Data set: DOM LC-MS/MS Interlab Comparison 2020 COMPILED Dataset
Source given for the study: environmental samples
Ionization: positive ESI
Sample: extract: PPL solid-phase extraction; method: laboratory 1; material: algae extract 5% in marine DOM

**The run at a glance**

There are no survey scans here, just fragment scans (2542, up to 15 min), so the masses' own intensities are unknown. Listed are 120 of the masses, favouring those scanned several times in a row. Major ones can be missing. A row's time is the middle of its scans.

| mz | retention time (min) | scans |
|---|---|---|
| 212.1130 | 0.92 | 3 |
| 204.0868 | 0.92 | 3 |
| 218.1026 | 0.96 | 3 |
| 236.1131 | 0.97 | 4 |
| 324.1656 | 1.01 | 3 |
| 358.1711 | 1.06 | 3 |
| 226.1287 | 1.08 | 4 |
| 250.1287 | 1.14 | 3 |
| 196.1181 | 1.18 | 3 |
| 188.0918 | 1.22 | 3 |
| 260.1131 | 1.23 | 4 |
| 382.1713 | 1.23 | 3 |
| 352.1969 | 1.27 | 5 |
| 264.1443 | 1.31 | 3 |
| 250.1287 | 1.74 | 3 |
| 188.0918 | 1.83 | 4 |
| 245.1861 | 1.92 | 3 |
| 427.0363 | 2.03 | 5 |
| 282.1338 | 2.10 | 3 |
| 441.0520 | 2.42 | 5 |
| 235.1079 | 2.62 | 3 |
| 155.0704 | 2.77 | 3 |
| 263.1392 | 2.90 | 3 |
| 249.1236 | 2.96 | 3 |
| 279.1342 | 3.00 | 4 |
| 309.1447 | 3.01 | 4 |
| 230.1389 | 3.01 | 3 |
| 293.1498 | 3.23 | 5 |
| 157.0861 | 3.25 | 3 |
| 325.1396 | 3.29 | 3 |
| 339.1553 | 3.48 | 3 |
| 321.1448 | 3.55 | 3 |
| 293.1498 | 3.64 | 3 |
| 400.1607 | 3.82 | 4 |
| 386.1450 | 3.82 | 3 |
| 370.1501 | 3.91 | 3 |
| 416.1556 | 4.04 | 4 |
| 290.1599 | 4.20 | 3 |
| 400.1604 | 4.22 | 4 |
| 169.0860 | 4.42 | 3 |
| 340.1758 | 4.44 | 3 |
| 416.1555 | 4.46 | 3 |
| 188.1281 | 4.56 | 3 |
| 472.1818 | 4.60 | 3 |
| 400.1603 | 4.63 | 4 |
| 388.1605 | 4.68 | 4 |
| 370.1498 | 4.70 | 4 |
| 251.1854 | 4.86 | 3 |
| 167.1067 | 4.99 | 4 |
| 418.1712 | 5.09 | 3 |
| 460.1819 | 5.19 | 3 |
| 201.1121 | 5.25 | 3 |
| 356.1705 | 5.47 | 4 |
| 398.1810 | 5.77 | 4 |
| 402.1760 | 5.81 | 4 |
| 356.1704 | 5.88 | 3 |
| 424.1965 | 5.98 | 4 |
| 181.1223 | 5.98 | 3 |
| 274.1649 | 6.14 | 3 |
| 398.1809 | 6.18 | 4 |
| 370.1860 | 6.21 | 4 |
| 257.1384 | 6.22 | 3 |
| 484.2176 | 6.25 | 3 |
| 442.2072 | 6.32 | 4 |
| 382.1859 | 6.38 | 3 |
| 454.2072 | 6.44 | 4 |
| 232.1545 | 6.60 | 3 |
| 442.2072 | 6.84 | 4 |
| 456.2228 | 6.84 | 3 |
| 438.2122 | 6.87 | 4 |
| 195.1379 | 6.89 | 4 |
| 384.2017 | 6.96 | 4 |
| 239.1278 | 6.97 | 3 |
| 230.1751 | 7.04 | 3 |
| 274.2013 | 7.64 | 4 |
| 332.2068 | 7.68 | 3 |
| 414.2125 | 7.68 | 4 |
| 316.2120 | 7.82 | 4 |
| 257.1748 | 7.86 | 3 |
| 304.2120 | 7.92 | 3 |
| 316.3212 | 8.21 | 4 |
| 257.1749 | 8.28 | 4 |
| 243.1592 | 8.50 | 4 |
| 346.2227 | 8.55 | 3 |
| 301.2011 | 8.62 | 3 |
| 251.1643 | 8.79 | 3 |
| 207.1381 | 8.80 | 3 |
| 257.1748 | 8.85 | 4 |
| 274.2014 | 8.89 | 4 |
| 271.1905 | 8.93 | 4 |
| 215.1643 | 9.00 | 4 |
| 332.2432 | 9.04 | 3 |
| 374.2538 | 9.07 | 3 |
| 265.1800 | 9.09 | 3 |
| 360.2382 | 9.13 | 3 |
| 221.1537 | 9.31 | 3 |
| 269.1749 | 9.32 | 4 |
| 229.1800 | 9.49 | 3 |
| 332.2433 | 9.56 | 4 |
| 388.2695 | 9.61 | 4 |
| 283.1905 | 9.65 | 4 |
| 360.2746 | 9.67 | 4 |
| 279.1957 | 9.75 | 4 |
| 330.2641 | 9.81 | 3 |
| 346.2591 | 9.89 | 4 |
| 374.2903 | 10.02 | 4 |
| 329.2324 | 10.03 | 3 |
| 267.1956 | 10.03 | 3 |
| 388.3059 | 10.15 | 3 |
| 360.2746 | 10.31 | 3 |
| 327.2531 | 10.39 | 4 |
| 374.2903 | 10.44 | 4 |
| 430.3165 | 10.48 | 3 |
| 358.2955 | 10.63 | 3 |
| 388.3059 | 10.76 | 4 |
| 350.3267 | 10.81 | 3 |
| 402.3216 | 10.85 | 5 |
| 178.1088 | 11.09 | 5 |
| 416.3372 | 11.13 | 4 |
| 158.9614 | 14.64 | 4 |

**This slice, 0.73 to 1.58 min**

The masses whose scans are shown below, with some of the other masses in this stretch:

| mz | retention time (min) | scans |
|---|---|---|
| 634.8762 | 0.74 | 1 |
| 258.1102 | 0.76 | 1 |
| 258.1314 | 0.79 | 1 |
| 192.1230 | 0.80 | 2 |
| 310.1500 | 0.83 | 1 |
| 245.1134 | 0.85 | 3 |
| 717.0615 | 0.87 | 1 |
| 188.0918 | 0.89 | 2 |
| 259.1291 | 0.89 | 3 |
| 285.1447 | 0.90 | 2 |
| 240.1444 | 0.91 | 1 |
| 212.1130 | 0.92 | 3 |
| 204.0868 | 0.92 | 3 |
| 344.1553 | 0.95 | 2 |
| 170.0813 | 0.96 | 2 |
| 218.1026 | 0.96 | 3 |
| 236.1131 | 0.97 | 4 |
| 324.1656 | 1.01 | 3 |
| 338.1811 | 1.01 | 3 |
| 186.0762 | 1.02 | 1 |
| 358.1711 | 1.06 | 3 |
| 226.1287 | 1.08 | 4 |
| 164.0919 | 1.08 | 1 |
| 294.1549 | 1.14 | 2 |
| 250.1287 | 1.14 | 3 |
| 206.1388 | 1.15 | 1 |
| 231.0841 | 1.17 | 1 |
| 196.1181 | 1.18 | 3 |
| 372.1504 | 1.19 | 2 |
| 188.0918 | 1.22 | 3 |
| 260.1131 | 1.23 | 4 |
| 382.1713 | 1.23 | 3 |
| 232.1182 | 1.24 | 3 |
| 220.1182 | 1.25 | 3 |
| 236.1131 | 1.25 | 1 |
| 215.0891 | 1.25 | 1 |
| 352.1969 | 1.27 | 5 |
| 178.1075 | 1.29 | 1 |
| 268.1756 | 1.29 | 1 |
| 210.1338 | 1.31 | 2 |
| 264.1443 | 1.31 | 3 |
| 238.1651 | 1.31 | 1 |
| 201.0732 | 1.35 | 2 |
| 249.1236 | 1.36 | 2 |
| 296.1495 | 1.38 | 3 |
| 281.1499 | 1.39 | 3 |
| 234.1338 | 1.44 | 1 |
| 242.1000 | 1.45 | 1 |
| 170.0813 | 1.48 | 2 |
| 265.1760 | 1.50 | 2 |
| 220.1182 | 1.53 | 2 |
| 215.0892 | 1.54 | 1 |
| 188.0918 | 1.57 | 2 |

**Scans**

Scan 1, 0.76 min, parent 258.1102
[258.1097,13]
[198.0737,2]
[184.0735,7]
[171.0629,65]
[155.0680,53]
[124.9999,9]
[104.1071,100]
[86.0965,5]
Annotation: Ion formula C8H21NO6P+; adduct and structure open.

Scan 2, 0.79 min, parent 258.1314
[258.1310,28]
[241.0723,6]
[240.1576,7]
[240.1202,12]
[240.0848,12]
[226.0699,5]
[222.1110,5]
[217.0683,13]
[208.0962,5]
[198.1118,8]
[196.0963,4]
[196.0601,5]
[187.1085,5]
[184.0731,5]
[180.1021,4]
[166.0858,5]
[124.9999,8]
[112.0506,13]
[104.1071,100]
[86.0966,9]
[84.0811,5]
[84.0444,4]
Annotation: Precursor loses H2O to 240.1202. Small ions: 112.0506 C4H6N3O+, 104.1071 C5H14NO+, 86.0966 C5H12N+. Often a marker: 104.1071 (choline); isomers are possible.

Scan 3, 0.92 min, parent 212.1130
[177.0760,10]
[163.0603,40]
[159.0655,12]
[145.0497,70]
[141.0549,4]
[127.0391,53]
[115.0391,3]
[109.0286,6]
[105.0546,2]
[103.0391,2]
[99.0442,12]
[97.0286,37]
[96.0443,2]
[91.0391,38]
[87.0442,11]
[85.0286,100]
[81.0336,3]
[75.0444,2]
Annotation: Tentatively Methyl beta-galactoside, COC1OC(CO)C(O)C(O)C1O or a related isomer (C7H14O6, [M+NH4]+).
Peak formulas, by exact mass: 177.0760 = C7H13O5+ (H2O + NH3 lost); 163.0603 = C6H11O5+; 159.0655 = C7H11O4+ (2 H2O + NH3 lost); 145.0497 = C6H9O4+; 127.0391 = C6H7O3+; 109.0286 = C6H5O2+; 99.0442 = C5H7O2+; 97.0286 = C5H5O2+; 91.0391 = C3H7O3+; 87.0442 = C4H7O2+; 85.0286 = C4H5O2+

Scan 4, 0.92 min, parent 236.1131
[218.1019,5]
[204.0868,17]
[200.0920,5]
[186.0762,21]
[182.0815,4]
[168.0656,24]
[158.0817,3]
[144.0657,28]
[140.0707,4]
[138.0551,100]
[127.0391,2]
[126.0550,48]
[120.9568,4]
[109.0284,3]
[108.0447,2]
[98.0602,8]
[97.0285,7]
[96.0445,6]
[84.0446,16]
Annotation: [M+H]+ of C9H17NO6; probably Methyl 2-acetamido-2-deoxy-glucopyranoside, COC1OC(CO)C(O)C(O)C1NC(C)=O or a near isomer.
Peak formulas, by exact mass: 218.1019 = C9H16NO5+ (H2O lost); 204.0868 = C8H14NO5+ (CH4O lost); 200.0920 = C9H14NO4+ (2 H2O lost); 186.0762 = C8H12NO4+; 182.0815 = C9H12NO3+ (3 H2O lost); 168.0656 = C8H10NO3+; 144.0657 = C6H10NO3+ (C3H8O3 lost); 138.0551 = C7H8NO2+; 126.0550 = C6H8NO2+; 98.0602 = C5H8NO+; 97.0285 = C5H5O2+; 96.0445 = C5H6NO+; 84.0446 = C4H6NO+

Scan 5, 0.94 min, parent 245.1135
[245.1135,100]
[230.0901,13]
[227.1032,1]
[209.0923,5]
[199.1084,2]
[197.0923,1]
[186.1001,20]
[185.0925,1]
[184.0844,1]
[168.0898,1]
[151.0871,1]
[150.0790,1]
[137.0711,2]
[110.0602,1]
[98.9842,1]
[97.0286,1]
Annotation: Likely Palythine, COC1=C(NCC(=O)O)CC(O)(CO)CC1=N (C10H16N2O5, [M+H]+).
Chance of each structure for C10H16N2O5 [M+H]+: Palythine, COC1=C(NCC(=O)O)CC(O)(CO)CC1=N, p=0.79; not listed, p=0.21
Peak formulas, by exact mass: 245.1135 = C10H17N2O5+ precursor; 230.0901 = C9H14N2O5+•; 227.1032 = C10H15N2O4+ (H2O lost); 209.0923 = C10H13N2O3+ (2 H2O lost); 199.1084 = C9H15N2O3+ (CH2O2 lost); 197.0923 = C9H13N2O3+ (CH4O2 lost); 151.0871 = C8H11N2O+ (C2H6O4 lost); 137.0711 = C7H9N2O+

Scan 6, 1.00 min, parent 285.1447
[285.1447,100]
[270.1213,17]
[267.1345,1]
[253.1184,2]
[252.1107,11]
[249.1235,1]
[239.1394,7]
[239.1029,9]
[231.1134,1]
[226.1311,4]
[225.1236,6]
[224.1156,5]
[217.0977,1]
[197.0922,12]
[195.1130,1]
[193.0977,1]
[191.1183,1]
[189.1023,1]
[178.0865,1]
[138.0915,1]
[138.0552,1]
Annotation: Likely Palythene, CC=CNC1=C(OC)C(=NCC(=O)O)CC(O)(CO)C1 (C13H20N2O5, [M+H]+).
Chance of each structure for C13H20N2O5 [M+H]+: Palythene, CC=CNC1=C(OC)C(=NCC(=O)O)CC(O)(CO)C1, p=0.76; not listed, p=0.24
Peak formulas, by exact mass: 285.1447 = C13H21N2O5+ precursor; 270.1213 = C12H18N2O5+•; 267.1345 = C13H19N2O4+ (H2O lost); 253.1184 = C12H17N2O4+ (CH4O lost); 252.1107 = C12H16N2O4+•; 249.1235 = C13H17N2O3+ (2 H2O lost); 239.1394 = C12H19N2O3+ (CH2O2 lost); 239.1029 = C11H15N2O4+ (C2H6O lost); 226.1311 = C11H18N2O3+•; 225.1236 = C11H17N2O3+ from *N=C1CC(O)(CO)CC(NC=CC)=C1OC; 224.1156 = C11H16N2O3+•; 197.0922 = C9H13N2O3+ (C4H8O2 lost); 195.1130 = C10H15N2O2+ (C3H6O3 lost); 138.0915 = C8H12NO+; 138.0552 = C7H8NO2+

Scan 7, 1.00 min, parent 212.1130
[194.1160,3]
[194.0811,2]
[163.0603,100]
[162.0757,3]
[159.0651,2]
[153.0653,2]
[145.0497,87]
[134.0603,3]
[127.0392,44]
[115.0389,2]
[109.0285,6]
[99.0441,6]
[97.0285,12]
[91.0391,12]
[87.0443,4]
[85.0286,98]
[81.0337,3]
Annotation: Tentatively Methyl beta-galactoside, COC1OC(CO)C(O)C(O)C1O or a related isomer (C7H14O6, [M+NH4]+).
Peak formulas, by exact mass: 163.0603 = C6H11O5+; 145.0497 = C6H9O4+; 127.0392 = C6H7O3+; 109.0285 = C6H5O2+; 99.0441 = C5H7O2+; 97.0285 = C5H5O2+; 91.0391 = C3H7O3+; 85.0286 = C4H5O2+

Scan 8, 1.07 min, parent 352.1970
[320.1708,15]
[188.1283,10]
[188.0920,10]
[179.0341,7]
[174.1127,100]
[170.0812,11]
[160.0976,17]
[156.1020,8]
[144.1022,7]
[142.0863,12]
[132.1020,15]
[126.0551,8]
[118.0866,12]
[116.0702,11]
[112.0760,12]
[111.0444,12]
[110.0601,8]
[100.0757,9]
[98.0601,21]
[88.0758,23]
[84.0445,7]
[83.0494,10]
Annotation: Precursor loses CH4O to 320.1708. Formula candidates: C15H30NO8+, score 0.86. If C15H30NO8+: assigned product ions: 320.1708 C14H26NO7+, 188.1283 C9H18NO3+, 188.0920 C8H14NO4+, 179.0341 C9H7O4+, 174.1127 C8H16NO3+, 170.0812 C8H12NO3+, 160.0976 C7H14NO3+, 156.1020 C8H14NO2+, 111.0444 C6H7O2+, 83.0494 C5H7O+.

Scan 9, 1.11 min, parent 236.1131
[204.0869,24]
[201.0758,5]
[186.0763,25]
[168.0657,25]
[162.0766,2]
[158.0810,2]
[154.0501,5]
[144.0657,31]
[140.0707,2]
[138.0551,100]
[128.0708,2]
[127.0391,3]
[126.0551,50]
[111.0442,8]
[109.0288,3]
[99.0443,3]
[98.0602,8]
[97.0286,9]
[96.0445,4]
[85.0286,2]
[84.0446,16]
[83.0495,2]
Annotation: [M+H]+ of C9H17NO6; probably Methyl 2-acetamido-2-deoxy-glucopyranoside, COC1OC(CO)C(O)C(O)C1NC(C)=O or a near isomer.
Peak formulas, by exact mass: 204.0869 = C8H14NO5+ (CH4O lost); 201.0758 = C9H13O5+ (H2O + NH3 lost); 186.0763 = C8H12NO4+; 168.0657 = C8H10NO3+; 154.0501 = C7H8NO3+; 144.0657 = C6H10NO3+ (C3H8O3 lost); 138.0551 = C7H8NO2+; 126.0551 = C6H8NO2+; 111.0442 = C6H7O2+; 98.0602 = C5H8NO+; 97.0286 = C5H5O2+; 96.0445 = C5H6NO+; 84.0446 = C4H6NO+

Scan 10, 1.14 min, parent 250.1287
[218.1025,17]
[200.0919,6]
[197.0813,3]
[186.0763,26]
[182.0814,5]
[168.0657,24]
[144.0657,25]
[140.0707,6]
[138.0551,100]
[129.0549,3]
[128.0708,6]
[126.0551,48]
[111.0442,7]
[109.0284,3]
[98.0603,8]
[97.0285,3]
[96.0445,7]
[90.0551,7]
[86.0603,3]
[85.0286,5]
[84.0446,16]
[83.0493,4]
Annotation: Tentatively COC1OC(CO)C(OC)C(O)C1NC(C)=O or a related isomer (C10H19NO6, [M+H]+). Class: Organooxygen compounds.
Peak formulas, by exact mass: 218.1025 = C9H16NO5+ (CH4O lost); 200.0919 = C9H14NO4+; 186.0763 = C8H12NO4+; 182.0814 = C9H12NO3+; 168.0657 = C8H10NO3+; 144.0657 = C6H10NO3+; 140.0707 = C7H10NO2+; 138.0551 = C7H8NO2+; 128.0708 = C6H10NO2+; 126.0551 = C6H8NO2+; 111.0442 = C6H7O2+; 98.0603 = C5H8NO+; 96.0445 = C5H6NO+; 90.0551 = C3H8NO2+; 85.0286 = C4H5O2+; 84.0446 = C4H6NO+

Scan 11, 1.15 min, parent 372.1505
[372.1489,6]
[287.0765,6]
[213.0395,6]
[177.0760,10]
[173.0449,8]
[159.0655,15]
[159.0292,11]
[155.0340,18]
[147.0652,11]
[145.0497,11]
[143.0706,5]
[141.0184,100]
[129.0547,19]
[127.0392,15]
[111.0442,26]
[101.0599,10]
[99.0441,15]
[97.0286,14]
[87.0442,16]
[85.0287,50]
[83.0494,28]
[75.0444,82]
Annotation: Tentatively COC1OC(C(=O)O)C(OC2OC(C)C(O)C(O)C2O)C(O)C1O or a related isomer (C13H22O11, [M+NH4]+).
Peak formulas, by exact mass: 372.1489 = C13H26NO11+ precursor; 287.0765 = C12H15O8+; 177.0760 = C7H13O5+; 173.0449 = C7H9O5+; 159.0655 = C7H11O4+; 159.0292 = C6H7O5+; 155.0340 = C7H7O4+; 147.0652 = C6H11O4+; 145.0497 = C6H9O4+; 143.0706 = C7H11O3+; 141.0184 = C6H5O4+; 129.0547 = C6H9O3+; 127.0392 = C6H7O3+; 111.0442 = C6H7O2+; 101.0599 = C5H9O2+; 99.0441 = C5H7O2+; 97.0286 = C5H5O2+; 87.0442 = C4H7O2+; 85.0287 = C4H5O2+; 83.0494 = C5H7O+; 75.0444 = C3H7O2+

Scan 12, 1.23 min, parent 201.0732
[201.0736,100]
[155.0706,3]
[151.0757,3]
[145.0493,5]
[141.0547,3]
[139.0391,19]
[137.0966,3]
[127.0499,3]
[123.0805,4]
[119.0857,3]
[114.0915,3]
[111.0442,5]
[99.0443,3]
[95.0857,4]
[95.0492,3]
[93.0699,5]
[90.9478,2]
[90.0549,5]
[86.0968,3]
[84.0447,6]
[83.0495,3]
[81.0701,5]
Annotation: Small ions: 127.0499 C5H7N2O2+, 90.0549 C3H8NO2+, 84.0447 C4H6NO+. Often a marker: 84.0447 (glutamate or glutamine fragment); isomers are possible.

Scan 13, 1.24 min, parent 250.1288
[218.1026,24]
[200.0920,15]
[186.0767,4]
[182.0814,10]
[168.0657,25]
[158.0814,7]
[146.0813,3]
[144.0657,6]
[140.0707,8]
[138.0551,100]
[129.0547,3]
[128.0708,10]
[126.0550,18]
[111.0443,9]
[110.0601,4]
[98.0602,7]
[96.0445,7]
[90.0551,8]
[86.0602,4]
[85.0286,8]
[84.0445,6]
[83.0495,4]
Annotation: Tentatively COC1OC(CO)C(OC)C(O)C1NC(C)=O or a related isomer (C10H19NO6, [M+H]+). Class: Organooxygen compounds.
Peak formulas, by exact mass: 218.1026 = C9H16NO5+ (CH4O lost); 200.0920 = C9H14NO4+; 182.0814 = C9H12NO3+; 168.0657 = C8H10NO3+; 158.0814 = C7H12NO3+ (C3H8O3 lost); 144.0657 = C6H10NO3+; 140.0707 = C7H10NO2+; 138.0551 = C7H8NO2+; 128.0708 = C6H10NO2+; 126.0550 = C6H8NO2+; 111.0443 = C6H7O2+; 98.0602 = C5H8NO+; 96.0445 = C5H6NO+; 90.0551 = C3H8NO2+; 85.0286 = C4H5O2+; 84.0445 = C4H6NO+

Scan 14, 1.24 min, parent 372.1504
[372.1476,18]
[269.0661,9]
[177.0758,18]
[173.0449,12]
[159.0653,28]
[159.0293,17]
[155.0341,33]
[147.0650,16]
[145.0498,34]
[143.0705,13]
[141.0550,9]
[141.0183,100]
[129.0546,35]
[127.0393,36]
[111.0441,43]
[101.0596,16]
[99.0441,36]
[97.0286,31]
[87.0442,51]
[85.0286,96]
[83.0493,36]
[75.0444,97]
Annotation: Tentatively COC1OC(C(=O)O)C(OC2OC(C)C(O)C(O)C2O)C(O)C1O or a related isomer (C13H22O11, [M+NH4]+).
Peak formulas, by exact mass: 372.1476 = C13H26NO11+ precursor; 269.0661 = C12H13O7+; 177.0758 = C7H13O5+; 173.0449 = C7H9O5+; 159.0653 = C7H11O4+; 159.0293 = C6H7O5+; 155.0341 = C7H7O4+; 147.0650 = C6H11O4+; 145.0498 = C6H9O4+; 143.0705 = C7H11O3+; 141.0550 = C7H9O3+; 141.0183 = C6H5O4+; 129.0546 = C6H9O3+; 127.0393 = C6H7O3+; 111.0441 = C6H7O2+; 101.0596 = C5H9O2+; 99.0441 = C5H7O2+; 97.0286 = C5H5O2+; 87.0442 = C4H7O2+; 85.0286 = C4H5O2+; 83.0493 = C5H7O+; 75.0444 = C3H7O2+

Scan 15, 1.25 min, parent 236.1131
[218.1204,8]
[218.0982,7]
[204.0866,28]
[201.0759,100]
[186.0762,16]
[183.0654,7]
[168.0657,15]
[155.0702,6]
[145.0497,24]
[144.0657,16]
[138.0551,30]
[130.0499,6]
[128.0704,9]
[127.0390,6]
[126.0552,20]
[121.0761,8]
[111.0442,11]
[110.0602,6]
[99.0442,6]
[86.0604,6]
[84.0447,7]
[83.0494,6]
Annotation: C9H18NO6+; most likely C9H17NO6 as [M+H]+. No structure assigned.
Peak formulas, by exact mass: 204.0866 = C8H14NO5+ (CH4O lost); 201.0759 = C9H13O5+ (H2O + NH3 lost); 186.0762 = C8H12NO4+; 183.0654 = C9H11O4+ (2 H2O + NH3 lost); 168.0657 = C8H10NO3+; 155.0702 = C8H11O3+; 145.0497 = C6H9O4+ (C3H9NO2 lost); 144.0657 = C6H10NO3+ (C3H8O3 lost); 138.0551 = C7H8NO2+; 130.0499 = C5H8NO3+; 128.0704 = C6H10NO2+; 127.0390 = C6H7O3+; 126.0552 = C6H8NO2+; 111.0442 = C6H7O2+; 110.0602 = C6H8NO+; 99.0442 = C5H7O2+; 86.0604 = C4H8NO+; 84.0447 = C4H6NO+; 83.0494 = C5H7O+

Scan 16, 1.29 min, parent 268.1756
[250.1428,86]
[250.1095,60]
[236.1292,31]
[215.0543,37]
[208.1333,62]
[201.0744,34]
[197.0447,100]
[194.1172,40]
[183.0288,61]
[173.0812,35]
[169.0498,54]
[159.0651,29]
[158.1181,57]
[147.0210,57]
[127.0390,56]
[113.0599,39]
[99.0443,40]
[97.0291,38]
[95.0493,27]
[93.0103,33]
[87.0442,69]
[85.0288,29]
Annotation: Tentative composition C11H26NO6+. The call may need more than this one scan.

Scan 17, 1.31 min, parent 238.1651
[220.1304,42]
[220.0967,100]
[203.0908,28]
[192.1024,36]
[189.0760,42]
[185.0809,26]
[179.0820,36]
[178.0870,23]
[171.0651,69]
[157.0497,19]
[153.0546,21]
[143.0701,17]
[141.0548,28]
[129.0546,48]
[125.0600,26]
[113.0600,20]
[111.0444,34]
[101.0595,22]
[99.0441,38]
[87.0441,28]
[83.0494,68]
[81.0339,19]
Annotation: Unassigned.

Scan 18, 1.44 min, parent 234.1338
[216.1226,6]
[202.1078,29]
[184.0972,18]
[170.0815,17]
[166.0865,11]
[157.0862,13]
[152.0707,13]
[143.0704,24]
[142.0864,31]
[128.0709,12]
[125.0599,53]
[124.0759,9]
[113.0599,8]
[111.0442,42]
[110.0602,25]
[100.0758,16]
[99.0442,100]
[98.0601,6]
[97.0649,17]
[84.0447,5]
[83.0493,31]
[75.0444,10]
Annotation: Tentatively N-(4-hydroxy-2,5-dimethoxy-6-methyloxan-3-yl)acetamide, COC1OC(C)C(OC)C(O)C1NC(C)=O or a related isomer (C10H19NO5, [M+H]+).
Peak formulas, by exact mass: 216.1226 = C10H18NO4+ (H2O lost); 202.1078 = C9H16NO4+ (CH4O lost); 184.0972 = C9H14NO3+; 170.0815 = C8H12NO3+; 166.0865 = C9H12NO2+; 157.0862 = C8H13O3+ (C2H7NO2 lost); 152.0707 = C8H10NO2+; 143.0704 = C7H11O3+ (C3H9NO2 lost); 142.0864 = C7H12NO2+ (C3H8O3 lost); 128.0709 = C6H10NO2+; 125.0599 = C7H9O2+; 124.0759 = C7H10NO+; 113.0599 = C6H9O2+; 111.0442 = C6H7O2+; 110.0602 = C6H8NO+; 100.0758 = C5H10NO+; 99.0442 = C5H7O2+; 98.0601 = C5H8NO+; 97.0649 = C6H9O+; 84.0447 = C4H6NO+; 83.0493 = C5H7O+; 75.0444 = C3H7O2+

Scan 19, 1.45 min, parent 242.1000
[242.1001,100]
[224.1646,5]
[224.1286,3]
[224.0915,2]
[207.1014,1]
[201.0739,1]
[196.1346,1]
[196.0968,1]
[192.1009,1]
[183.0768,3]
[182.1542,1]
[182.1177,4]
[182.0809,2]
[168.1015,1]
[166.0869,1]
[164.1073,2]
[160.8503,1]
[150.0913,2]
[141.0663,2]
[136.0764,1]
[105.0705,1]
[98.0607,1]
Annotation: Ion formula C9H17NNaO5+; adduct and structure open. Another ion of the same compound would help confirm this.

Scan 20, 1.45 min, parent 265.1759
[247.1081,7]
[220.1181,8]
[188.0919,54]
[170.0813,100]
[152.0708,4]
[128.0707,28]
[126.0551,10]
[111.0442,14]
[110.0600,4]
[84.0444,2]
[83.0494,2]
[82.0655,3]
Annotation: C11H25N2O5+; most likely C11H21NO5 as [M+NH4]+. No structure assigned.
Peak formulas, by exact mass: 220.1181 = C9H18NO5+ (C2H7N lost); 188.0919 = C8H14NO4+; 170.0813 = C8H12NO3+; 128.0707 = C6H10NO2+; 126.0551 = C6H8NO2+; 111.0442 = C6H7O2+; 110.0600 = C6H8NO+

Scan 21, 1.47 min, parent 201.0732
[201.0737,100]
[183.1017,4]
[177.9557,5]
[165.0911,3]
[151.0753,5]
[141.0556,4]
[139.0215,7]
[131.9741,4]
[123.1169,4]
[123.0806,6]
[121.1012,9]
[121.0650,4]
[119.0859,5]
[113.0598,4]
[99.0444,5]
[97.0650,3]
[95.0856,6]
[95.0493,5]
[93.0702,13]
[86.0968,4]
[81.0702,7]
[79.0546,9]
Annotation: No annotation.

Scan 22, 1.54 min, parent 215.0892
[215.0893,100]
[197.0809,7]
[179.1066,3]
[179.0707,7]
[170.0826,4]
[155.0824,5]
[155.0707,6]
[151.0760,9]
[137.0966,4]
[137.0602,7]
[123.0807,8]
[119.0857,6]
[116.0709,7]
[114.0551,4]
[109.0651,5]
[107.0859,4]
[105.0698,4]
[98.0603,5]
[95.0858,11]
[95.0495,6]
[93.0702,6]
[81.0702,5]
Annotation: C8H16NaO5+; most likely C8H16O5 as [M+Na]+. No structure assigned.
Peak formulas, by exact mass: 215.0893 = C8H16NaO5+ precursor; 155.0707 = C8H11O3+; 137.0602 = C8H9O2+; 123.0807 = C8H11O+; 109.0651 = C7H9O+; 107.0859 = C8H11+; 105.0698 = C8H9+; 95.0858 = C7H11+; 95.0495 = C6H7O+; 93.0702 = C7H9+; 81.0702 = C6H9+

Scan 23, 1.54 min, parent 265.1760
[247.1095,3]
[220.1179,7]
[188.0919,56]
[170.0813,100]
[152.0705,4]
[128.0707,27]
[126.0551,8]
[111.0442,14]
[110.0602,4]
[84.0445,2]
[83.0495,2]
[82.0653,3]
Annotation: C11H25N2O5+; most likely C11H21NO5 as [M+NH4]+. No structure assigned.
Peak formulas, by exact mass: 220.1179 = C9H18NO5+ (C2H7N lost); 188.0919 = C8H14NO4+; 170.0813 = C8H12NO3+; 152.0705 = C8H10NO2+; 128.0707 = C6H10NO2+; 126.0551 = C6H8NO2+; 111.0442 = C6H7O2+

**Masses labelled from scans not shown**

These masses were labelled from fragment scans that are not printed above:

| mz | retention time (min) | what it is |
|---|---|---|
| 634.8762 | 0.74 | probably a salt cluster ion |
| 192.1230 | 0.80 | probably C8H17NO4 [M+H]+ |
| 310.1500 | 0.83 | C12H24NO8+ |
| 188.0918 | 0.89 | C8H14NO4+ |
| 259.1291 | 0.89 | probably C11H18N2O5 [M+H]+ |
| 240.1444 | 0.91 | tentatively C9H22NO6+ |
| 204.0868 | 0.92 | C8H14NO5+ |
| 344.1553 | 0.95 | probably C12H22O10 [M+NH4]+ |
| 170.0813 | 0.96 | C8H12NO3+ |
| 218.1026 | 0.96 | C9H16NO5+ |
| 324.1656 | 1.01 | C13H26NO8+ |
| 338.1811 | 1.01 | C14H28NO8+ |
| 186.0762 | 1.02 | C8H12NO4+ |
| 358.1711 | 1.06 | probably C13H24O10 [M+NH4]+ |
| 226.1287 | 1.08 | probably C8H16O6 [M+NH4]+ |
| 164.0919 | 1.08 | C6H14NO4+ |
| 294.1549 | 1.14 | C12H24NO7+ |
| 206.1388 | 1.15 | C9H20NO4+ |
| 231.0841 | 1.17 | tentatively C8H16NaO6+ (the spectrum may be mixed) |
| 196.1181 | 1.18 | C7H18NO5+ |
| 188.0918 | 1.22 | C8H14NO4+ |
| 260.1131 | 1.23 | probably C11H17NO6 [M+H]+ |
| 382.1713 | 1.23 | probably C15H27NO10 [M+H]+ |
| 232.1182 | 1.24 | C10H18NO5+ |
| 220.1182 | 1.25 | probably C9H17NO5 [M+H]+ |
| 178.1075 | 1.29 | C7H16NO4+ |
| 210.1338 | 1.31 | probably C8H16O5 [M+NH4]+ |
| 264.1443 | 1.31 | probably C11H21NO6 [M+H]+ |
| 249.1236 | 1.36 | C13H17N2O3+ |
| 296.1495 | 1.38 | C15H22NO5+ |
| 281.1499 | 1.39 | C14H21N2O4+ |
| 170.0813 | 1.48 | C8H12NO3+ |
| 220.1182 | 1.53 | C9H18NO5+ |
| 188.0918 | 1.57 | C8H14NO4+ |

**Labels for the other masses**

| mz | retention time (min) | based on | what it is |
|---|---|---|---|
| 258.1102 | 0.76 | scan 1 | probably C8H21NO6P+ |
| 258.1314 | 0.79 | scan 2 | unknown |
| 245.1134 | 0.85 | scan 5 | likely Palythine, C10H16N2O5 [M+H]+ |
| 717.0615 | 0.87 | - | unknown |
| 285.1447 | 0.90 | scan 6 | likely Palythene, C13H20N2O5 [M+H]+ |
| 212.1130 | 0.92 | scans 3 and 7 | tentatively Methyl beta-galactoside or an isomer, C7H14O6 [M+NH4]+ |
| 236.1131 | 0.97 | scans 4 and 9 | likely Methyl 2-acetamido-2-deoxy-glucopyranoside or an isomer, C9H17NO6 [M+H]+ |
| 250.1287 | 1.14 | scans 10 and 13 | tentatively COC1OC(CO)C(OC)C(O)C1NC(C)=O or an isomer, C10H19NO6 [M+H]+ |
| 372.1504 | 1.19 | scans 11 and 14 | tentatively COC1OC(C(=O)O)C(OC2OC(C)C(O)C(O)C2O)C(O)C1O or an isomer, C13H22O11 [M+NH4]+ |
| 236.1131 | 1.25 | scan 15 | probably C9H17NO6 [M+H]+ |
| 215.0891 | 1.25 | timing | probably [M+Na]+ of the molecule that gives 210.1338 (C8H16O5) |
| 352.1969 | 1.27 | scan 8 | unknown |
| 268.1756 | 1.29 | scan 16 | tentatively C11H26NO6+ |
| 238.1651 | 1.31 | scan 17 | unknown |
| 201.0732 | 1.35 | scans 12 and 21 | unknown |
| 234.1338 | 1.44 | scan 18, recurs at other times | tentatively N-(4-hydroxy-2,5-dimethoxy-6-methyloxan-3-yl)acetamide or an isomer, C10H19NO5 [M+H]+ (perhaps background, or a peak's tail) |
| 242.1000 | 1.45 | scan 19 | probably C9H17NNaO5+ |
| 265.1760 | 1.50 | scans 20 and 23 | probably C11H21NO5 [M+NH4]+ |
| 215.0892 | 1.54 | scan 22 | probably C8H16O5 [M+Na]+ |

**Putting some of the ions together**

- At 1.31 min, 2 masses probably come from one molecule, C8H16O5: 210.1338 [M+NH4]+ and 215.0891 [M+Na]+.